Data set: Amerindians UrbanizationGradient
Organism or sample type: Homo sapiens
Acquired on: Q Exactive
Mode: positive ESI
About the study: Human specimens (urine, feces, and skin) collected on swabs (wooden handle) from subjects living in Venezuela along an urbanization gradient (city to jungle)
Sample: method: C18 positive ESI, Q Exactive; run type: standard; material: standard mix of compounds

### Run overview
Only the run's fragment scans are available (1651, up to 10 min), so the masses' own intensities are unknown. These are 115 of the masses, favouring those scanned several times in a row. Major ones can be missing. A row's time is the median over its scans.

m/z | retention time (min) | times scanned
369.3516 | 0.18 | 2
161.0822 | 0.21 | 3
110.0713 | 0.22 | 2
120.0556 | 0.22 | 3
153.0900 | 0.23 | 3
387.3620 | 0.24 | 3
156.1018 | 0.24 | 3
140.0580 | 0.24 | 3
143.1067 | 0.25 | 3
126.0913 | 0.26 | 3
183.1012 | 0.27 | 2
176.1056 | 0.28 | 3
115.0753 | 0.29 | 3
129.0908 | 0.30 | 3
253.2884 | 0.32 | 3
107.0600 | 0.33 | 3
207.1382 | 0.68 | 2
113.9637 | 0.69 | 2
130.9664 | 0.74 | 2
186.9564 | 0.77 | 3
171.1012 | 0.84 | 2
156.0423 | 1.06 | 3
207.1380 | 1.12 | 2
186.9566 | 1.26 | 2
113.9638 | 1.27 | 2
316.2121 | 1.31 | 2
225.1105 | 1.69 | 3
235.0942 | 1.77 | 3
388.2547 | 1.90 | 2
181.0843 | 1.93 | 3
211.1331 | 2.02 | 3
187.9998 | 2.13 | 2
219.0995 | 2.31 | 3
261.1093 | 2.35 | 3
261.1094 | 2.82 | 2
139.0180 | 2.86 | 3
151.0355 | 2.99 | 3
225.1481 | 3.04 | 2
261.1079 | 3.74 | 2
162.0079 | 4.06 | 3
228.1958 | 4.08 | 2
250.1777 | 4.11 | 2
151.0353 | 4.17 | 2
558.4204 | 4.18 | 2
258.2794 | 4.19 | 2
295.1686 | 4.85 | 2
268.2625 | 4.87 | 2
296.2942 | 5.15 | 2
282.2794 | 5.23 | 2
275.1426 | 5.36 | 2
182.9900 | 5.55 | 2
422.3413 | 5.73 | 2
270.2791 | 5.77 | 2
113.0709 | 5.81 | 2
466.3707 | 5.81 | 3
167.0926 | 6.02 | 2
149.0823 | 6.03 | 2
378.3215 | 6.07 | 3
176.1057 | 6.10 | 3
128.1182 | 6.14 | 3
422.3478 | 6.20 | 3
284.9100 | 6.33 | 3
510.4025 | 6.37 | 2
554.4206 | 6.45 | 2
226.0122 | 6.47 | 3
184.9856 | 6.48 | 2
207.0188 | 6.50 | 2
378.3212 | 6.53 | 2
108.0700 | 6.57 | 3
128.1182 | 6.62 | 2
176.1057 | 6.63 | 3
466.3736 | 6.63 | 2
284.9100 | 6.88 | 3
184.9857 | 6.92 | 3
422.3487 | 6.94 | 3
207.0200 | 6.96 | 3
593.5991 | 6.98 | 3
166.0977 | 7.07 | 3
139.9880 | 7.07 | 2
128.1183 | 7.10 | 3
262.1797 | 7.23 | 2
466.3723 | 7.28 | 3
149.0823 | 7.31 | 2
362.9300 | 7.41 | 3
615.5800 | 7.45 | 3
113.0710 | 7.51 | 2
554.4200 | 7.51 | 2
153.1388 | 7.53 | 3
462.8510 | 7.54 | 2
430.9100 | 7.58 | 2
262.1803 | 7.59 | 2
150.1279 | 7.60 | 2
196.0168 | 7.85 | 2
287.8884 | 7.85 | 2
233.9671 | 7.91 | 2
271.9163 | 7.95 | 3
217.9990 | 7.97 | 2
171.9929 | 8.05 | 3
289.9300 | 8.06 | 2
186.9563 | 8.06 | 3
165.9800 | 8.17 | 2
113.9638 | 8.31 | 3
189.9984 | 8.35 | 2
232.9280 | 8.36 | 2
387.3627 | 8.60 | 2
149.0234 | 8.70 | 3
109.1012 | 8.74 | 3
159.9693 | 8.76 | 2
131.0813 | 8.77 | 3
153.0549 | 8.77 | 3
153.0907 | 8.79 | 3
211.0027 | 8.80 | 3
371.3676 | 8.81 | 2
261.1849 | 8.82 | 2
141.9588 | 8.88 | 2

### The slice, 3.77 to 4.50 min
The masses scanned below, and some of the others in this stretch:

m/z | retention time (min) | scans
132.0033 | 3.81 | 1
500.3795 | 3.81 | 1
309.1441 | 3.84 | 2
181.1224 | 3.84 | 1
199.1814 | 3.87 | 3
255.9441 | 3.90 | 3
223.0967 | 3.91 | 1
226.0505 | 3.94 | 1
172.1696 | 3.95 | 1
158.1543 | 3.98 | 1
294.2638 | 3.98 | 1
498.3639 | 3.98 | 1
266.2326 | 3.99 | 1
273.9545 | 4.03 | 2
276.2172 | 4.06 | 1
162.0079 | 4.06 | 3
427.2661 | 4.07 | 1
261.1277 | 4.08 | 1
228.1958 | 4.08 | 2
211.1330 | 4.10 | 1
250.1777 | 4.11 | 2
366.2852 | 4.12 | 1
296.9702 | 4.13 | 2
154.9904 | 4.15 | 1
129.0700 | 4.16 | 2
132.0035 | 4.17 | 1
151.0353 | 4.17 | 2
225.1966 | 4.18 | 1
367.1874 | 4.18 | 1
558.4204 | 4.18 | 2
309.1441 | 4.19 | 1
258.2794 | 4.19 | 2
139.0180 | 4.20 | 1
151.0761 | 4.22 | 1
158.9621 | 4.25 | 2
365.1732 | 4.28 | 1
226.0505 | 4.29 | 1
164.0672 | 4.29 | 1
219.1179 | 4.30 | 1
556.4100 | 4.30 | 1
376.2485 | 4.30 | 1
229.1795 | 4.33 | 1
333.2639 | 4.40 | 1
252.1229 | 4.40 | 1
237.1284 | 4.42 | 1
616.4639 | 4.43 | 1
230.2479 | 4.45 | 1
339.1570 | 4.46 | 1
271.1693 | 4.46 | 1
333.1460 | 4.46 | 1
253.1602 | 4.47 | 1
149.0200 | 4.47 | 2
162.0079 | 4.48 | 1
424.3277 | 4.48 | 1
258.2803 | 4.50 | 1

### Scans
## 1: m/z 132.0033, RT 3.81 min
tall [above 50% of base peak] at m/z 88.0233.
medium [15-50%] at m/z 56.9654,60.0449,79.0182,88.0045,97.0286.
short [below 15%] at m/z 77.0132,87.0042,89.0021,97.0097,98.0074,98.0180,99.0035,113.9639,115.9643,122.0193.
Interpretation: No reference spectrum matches. No formula scored well.

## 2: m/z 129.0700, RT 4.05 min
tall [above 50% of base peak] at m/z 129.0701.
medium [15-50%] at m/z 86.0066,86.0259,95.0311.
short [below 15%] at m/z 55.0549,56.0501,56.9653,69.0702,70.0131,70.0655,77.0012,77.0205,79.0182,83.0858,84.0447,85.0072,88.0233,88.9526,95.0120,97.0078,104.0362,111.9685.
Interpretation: Ion formula probably C10H9+.

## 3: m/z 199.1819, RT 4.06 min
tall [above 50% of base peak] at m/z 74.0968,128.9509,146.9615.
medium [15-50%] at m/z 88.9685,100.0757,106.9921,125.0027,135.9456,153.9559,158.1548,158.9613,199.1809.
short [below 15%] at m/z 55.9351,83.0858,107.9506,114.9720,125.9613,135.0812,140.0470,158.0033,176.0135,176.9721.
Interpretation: Ion formula probably C11H23N2O+. A better scan would help confirm this. Much of the strong signal is not assigned to this ion.

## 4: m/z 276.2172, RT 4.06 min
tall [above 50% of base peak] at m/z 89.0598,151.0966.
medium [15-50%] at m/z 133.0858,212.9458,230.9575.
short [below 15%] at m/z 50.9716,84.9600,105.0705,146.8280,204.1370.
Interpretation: Ion formula probably C14H30NO4+. (p = 0.83).
Candidates for C14H26O4 [M+NH4]+, with the chance of each:
2-[2-(2-octa-2,7-dienoxyethoxy)ethoxy]ethanol, C=CCCCC=CCOCCOCCOCCO, p=17%
something else, p=83%
Peak formulas, by exact mass:
105.0705: C8H9+
151.0966: C6H15O4+

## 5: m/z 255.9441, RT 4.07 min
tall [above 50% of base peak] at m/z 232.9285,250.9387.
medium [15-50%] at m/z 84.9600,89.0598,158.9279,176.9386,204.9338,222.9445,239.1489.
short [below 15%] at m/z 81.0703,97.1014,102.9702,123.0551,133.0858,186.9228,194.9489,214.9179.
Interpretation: Reads as inorganic or metal-containing ion. (p = 0.80)

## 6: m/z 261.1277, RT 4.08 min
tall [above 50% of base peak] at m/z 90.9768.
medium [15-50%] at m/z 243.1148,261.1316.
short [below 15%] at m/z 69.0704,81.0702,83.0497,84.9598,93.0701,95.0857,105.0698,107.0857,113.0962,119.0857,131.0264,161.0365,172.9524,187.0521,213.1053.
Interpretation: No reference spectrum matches. No formula scored well. Low-mass fragments fit 107.0857 C8H11+, 95.0857 C7H11+, 93.0701 C7H9+, 81.0702 C6H9+.

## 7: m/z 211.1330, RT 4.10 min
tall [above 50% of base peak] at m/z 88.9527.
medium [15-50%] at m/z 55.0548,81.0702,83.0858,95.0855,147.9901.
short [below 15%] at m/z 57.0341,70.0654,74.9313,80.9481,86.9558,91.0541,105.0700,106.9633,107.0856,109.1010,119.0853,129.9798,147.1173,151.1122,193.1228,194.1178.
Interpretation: C12H19O3+; most likely C12H18O3 as [M+H]+. No structure assigned. Much of the strong signal is not assigned to this ion.

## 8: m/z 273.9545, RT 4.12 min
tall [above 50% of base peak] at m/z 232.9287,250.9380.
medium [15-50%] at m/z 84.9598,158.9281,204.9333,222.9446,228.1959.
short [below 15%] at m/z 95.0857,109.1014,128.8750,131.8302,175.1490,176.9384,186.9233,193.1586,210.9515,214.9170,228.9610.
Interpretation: Reads as inorganic or metal-containing ion. (p = 0.80)

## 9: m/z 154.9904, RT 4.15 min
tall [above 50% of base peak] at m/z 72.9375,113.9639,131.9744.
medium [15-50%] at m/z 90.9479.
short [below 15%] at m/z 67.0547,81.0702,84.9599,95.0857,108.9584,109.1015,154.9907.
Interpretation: Reads as inorganic or metal-containing ion. (p = 0.80)

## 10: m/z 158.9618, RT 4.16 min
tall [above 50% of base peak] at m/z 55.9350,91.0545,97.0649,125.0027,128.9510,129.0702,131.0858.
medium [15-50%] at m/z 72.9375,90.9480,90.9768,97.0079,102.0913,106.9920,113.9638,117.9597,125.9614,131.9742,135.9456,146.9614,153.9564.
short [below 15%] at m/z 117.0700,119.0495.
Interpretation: Reads as salt cluster ion. (p = 0.97)

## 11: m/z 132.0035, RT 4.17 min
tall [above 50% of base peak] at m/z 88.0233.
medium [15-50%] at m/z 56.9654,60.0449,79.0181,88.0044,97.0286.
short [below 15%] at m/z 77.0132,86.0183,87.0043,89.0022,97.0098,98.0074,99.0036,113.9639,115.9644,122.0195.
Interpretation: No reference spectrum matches. No formula scored well.

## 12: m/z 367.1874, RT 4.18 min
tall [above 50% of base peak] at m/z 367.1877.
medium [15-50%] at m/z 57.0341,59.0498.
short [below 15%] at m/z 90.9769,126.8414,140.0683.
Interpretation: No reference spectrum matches. No formula scored well. Low-mass fragments fit 59.0498 C3H7O+, 57.0341 C3H5O+.

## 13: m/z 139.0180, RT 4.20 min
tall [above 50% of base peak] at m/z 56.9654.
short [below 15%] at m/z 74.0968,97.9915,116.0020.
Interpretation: Reads as inorganic or metal-containing ion. (p = 0.80)

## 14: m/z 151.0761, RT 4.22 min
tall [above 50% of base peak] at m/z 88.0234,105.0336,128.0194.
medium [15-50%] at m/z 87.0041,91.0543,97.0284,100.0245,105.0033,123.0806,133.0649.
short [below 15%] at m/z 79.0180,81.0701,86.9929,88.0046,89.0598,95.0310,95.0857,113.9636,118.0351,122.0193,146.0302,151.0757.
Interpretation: C9H11O2+; most likely C9H10O2 as [M+H]+. No structure assigned. Much of the strong signal is not assigned to this ion.

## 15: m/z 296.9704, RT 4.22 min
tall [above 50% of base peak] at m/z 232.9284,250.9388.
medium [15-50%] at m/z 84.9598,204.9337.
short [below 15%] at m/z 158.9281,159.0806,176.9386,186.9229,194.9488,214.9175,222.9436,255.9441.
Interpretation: Reads as inorganic or metal-containing ion. (p = 0.80)

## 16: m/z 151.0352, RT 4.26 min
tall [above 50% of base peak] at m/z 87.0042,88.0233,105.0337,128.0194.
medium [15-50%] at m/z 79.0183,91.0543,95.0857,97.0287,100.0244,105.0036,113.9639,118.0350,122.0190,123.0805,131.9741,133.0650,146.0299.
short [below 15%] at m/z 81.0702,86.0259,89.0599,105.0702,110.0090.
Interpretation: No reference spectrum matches. No formula scored well. Low-mass fragments fit 97.0287 C5H5O2+.

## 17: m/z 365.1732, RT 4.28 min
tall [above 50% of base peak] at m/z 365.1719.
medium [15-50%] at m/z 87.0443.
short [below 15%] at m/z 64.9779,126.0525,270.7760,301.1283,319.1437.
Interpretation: C21H26NaO4+; most likely C21H26O4 as [M+Na]+. No structure assigned. This ion alone may not settle the call. (p = 0.76).
Peak formulas, by exact mass:
87.0443: C4H7O2+
365.1719: C21H26NaO4+ precursor

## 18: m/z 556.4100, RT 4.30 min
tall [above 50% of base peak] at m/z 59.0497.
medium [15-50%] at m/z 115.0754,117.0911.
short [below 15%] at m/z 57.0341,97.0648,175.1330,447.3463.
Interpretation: C27H58NO10+; most likely C27H54O10 as [M+NH4]+. No structure assigned. (p = 0.95). Class: Organooxygen compounds.
Candidates for C27H54O10 [M+NH4]+, with the chance of each:
CC(O)COC(C)COC(C)COC(C)COC(C)COC(C)COC(C)COC(C)COCC1CO1 (in silico), p=11%
CC(CO)OCC(C)OCC(C)OCC(C)OCC(C)OCC(C)OCC(C)OCC(C)OCC1CO1 (in silico), p=3%
something else, p=86%
Peak formulas, by exact mass:
57.0341: C3H5O+
59.0497: C3H7O+
97.0648: C6H9O+
115.0754: C6H11O2+
117.0911: C6H13O2+
175.1330: C9H19O3+

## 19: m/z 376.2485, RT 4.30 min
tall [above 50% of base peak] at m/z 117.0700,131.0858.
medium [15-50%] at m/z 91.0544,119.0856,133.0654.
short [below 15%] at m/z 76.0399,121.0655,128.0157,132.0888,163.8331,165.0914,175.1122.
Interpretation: Ion formula probably C20H35NNaO4+. This ion alone may not settle the call. (p = 0.67).
Peak formulas, by exact mass:
76.0399: C2H6NO2+
91.0544: C7H7+
117.0700: C9H9+
119.0856: C9H11+
121.0655: C8H9O+
131.0858: C10H11+
133.0654: C9H9O+
165.0914: C10H13O2+
175.1122: C12H15O+

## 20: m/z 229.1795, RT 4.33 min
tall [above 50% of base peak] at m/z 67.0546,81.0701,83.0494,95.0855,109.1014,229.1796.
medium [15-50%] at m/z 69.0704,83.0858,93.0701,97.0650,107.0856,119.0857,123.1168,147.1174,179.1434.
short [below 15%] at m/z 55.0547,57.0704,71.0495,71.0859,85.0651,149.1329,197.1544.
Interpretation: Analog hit: FA 18:2;O | [M+H]+ | delta -68.0626 | -C5H8. Formula C13H24O3, [M+H]+. The scaffold is a hypothesis.
Peak formulas, by exact mass:
55.0547: C4H7+
57.0704: C4H9+
67.0546: C5H7+
69.0704: C5H9+
71.0495: C4H7O+
71.0859: C5H11+
81.0701: C6H9+
83.0494: C5H7O+
83.0858: C6H11+
85.0651: C5H9O+
93.0701: C7H9+
95.0855: C7H11+
97.0650: C6H9O+
107.0856: C8H11+
109.1014: C8H13+
119.0857: C9H11+
123.1168: C9H15+
147.1174: C11H15+
149.1329: C11H17+
229.1796: C13H25O3+ precursor

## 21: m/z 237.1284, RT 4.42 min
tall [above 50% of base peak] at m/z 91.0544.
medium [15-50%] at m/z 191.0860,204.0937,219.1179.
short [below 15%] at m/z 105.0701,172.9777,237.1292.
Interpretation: The ion is C17H17O+. (p = 1.00).
Peak formulas, by exact mass:
91.0544: C7H7+
105.0701: C8H9+
191.0860: C15H11+
204.0937: C16H12+•
219.1179: C17H15+
237.1292: C17H17O+ precursor

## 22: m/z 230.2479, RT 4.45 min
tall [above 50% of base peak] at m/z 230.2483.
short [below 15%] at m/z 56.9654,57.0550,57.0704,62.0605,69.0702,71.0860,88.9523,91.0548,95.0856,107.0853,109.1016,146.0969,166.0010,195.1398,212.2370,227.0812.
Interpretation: C14H32NO+; most likely C14H31NO as [M+H]+. No structure assigned. (p = 0.87).
Peak formulas, by exact mass:
57.0704: C4H9+
62.0605: C2H8NO+
69.0702: C5H9+
71.0860: C5H11+
95.0856: C7H11+
109.1016: C8H13+
212.2370: C14H30N+
230.2483: C14H32NO+ precursor

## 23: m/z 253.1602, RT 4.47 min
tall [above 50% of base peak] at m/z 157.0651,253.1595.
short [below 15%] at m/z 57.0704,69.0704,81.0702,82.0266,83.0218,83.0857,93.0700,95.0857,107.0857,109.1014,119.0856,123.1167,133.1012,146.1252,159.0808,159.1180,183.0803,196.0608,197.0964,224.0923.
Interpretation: Ion formula probably C18H21O+. (p = 0.89).
Peak formulas, by exact mass:
57.0704: C4H9+
69.0704: C5H9+
81.0702: C6H9+
83.0857: C6H11+
93.0700: C7H9+
95.0857: C7H11+
107.0857: C8H11+
109.1014: C8H13+
119.0856: C9H11+
123.1167: C9H15+
133.1012: C10H13+
157.0651: C11H9O+
159.0808: C11H11O+
159.1180: C12H15+
183.0803: C13H11O+
197.0964: C14H13O+
253.1595: C18H21O+ precursor

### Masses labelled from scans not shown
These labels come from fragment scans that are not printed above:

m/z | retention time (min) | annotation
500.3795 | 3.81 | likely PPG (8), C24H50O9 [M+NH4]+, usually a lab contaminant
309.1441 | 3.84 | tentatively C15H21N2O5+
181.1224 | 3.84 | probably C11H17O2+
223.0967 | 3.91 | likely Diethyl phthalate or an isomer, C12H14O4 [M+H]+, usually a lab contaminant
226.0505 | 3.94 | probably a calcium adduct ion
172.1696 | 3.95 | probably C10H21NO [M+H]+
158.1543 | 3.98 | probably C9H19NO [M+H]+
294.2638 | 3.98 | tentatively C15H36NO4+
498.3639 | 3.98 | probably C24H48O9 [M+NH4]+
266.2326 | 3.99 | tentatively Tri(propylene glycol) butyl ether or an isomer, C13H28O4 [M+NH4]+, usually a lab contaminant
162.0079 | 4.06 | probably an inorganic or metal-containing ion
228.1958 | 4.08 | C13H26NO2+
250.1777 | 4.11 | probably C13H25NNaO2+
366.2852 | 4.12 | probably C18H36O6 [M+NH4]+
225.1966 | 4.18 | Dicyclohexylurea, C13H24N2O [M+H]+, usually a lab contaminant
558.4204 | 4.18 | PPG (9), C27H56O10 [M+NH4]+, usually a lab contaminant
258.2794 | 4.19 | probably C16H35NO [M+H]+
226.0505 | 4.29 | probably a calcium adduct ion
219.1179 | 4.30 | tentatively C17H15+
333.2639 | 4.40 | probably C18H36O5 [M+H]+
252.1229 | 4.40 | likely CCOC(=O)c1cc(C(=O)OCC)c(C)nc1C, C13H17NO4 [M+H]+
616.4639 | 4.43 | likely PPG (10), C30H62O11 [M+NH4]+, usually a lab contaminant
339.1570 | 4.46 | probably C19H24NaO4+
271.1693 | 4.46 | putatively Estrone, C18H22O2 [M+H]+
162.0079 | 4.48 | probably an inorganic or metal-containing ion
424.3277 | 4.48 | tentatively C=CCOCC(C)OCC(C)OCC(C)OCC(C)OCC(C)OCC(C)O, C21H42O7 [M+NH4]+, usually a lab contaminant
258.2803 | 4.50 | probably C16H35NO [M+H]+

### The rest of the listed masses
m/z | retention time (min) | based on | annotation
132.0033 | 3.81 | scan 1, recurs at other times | unknown (perhaps background, or a peak's tail)
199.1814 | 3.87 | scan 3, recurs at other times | tentatively C11H23N2O+ (the spectrum may be mixed) (perhaps background, or a peak's tail)
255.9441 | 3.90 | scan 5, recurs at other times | probably an inorganic or metal-containing ion (perhaps background, or a peak's tail)
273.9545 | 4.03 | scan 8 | probably an inorganic or metal-containing ion
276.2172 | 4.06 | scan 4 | tentatively C14H30NO4+
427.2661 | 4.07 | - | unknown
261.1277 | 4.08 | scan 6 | unknown
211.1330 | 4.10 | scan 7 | probably C12H18O3 [M+H]+ (the spectrum may be mixed)
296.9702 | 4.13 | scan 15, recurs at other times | probably an inorganic or metal-containing ion (perhaps background, or a peak's tail)
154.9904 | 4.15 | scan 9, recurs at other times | probably an inorganic or metal-containing ion (perhaps background, or a peak's tail)
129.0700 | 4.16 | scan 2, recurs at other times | tentatively C10H9+ (perhaps background, or a peak's tail)
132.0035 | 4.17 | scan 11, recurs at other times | unknown (perhaps background, or a peak's tail)
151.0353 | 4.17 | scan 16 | unknown
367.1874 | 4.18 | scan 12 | unknown
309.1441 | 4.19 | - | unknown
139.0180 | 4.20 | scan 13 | probably an inorganic or metal-containing ion
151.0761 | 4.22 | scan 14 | probably C9H10O2 [M+H]+ (the spectrum may be mixed)
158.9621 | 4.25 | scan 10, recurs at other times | probably a salt cluster ion (perhaps background, or a peak's tail)
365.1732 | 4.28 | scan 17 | probably C21H26O4 [M+Na]+
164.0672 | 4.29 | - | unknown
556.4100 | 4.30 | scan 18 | probably C27H54O10 [M+NH4]+
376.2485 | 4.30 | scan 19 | tentatively C20H35NNaO4+
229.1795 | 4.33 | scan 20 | probably C13H24O3 [M+H]+
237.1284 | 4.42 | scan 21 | C17H17O+
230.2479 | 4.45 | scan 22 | probably C14H31NO [M+H]+
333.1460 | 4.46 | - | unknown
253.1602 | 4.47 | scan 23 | tentatively C18H21O+
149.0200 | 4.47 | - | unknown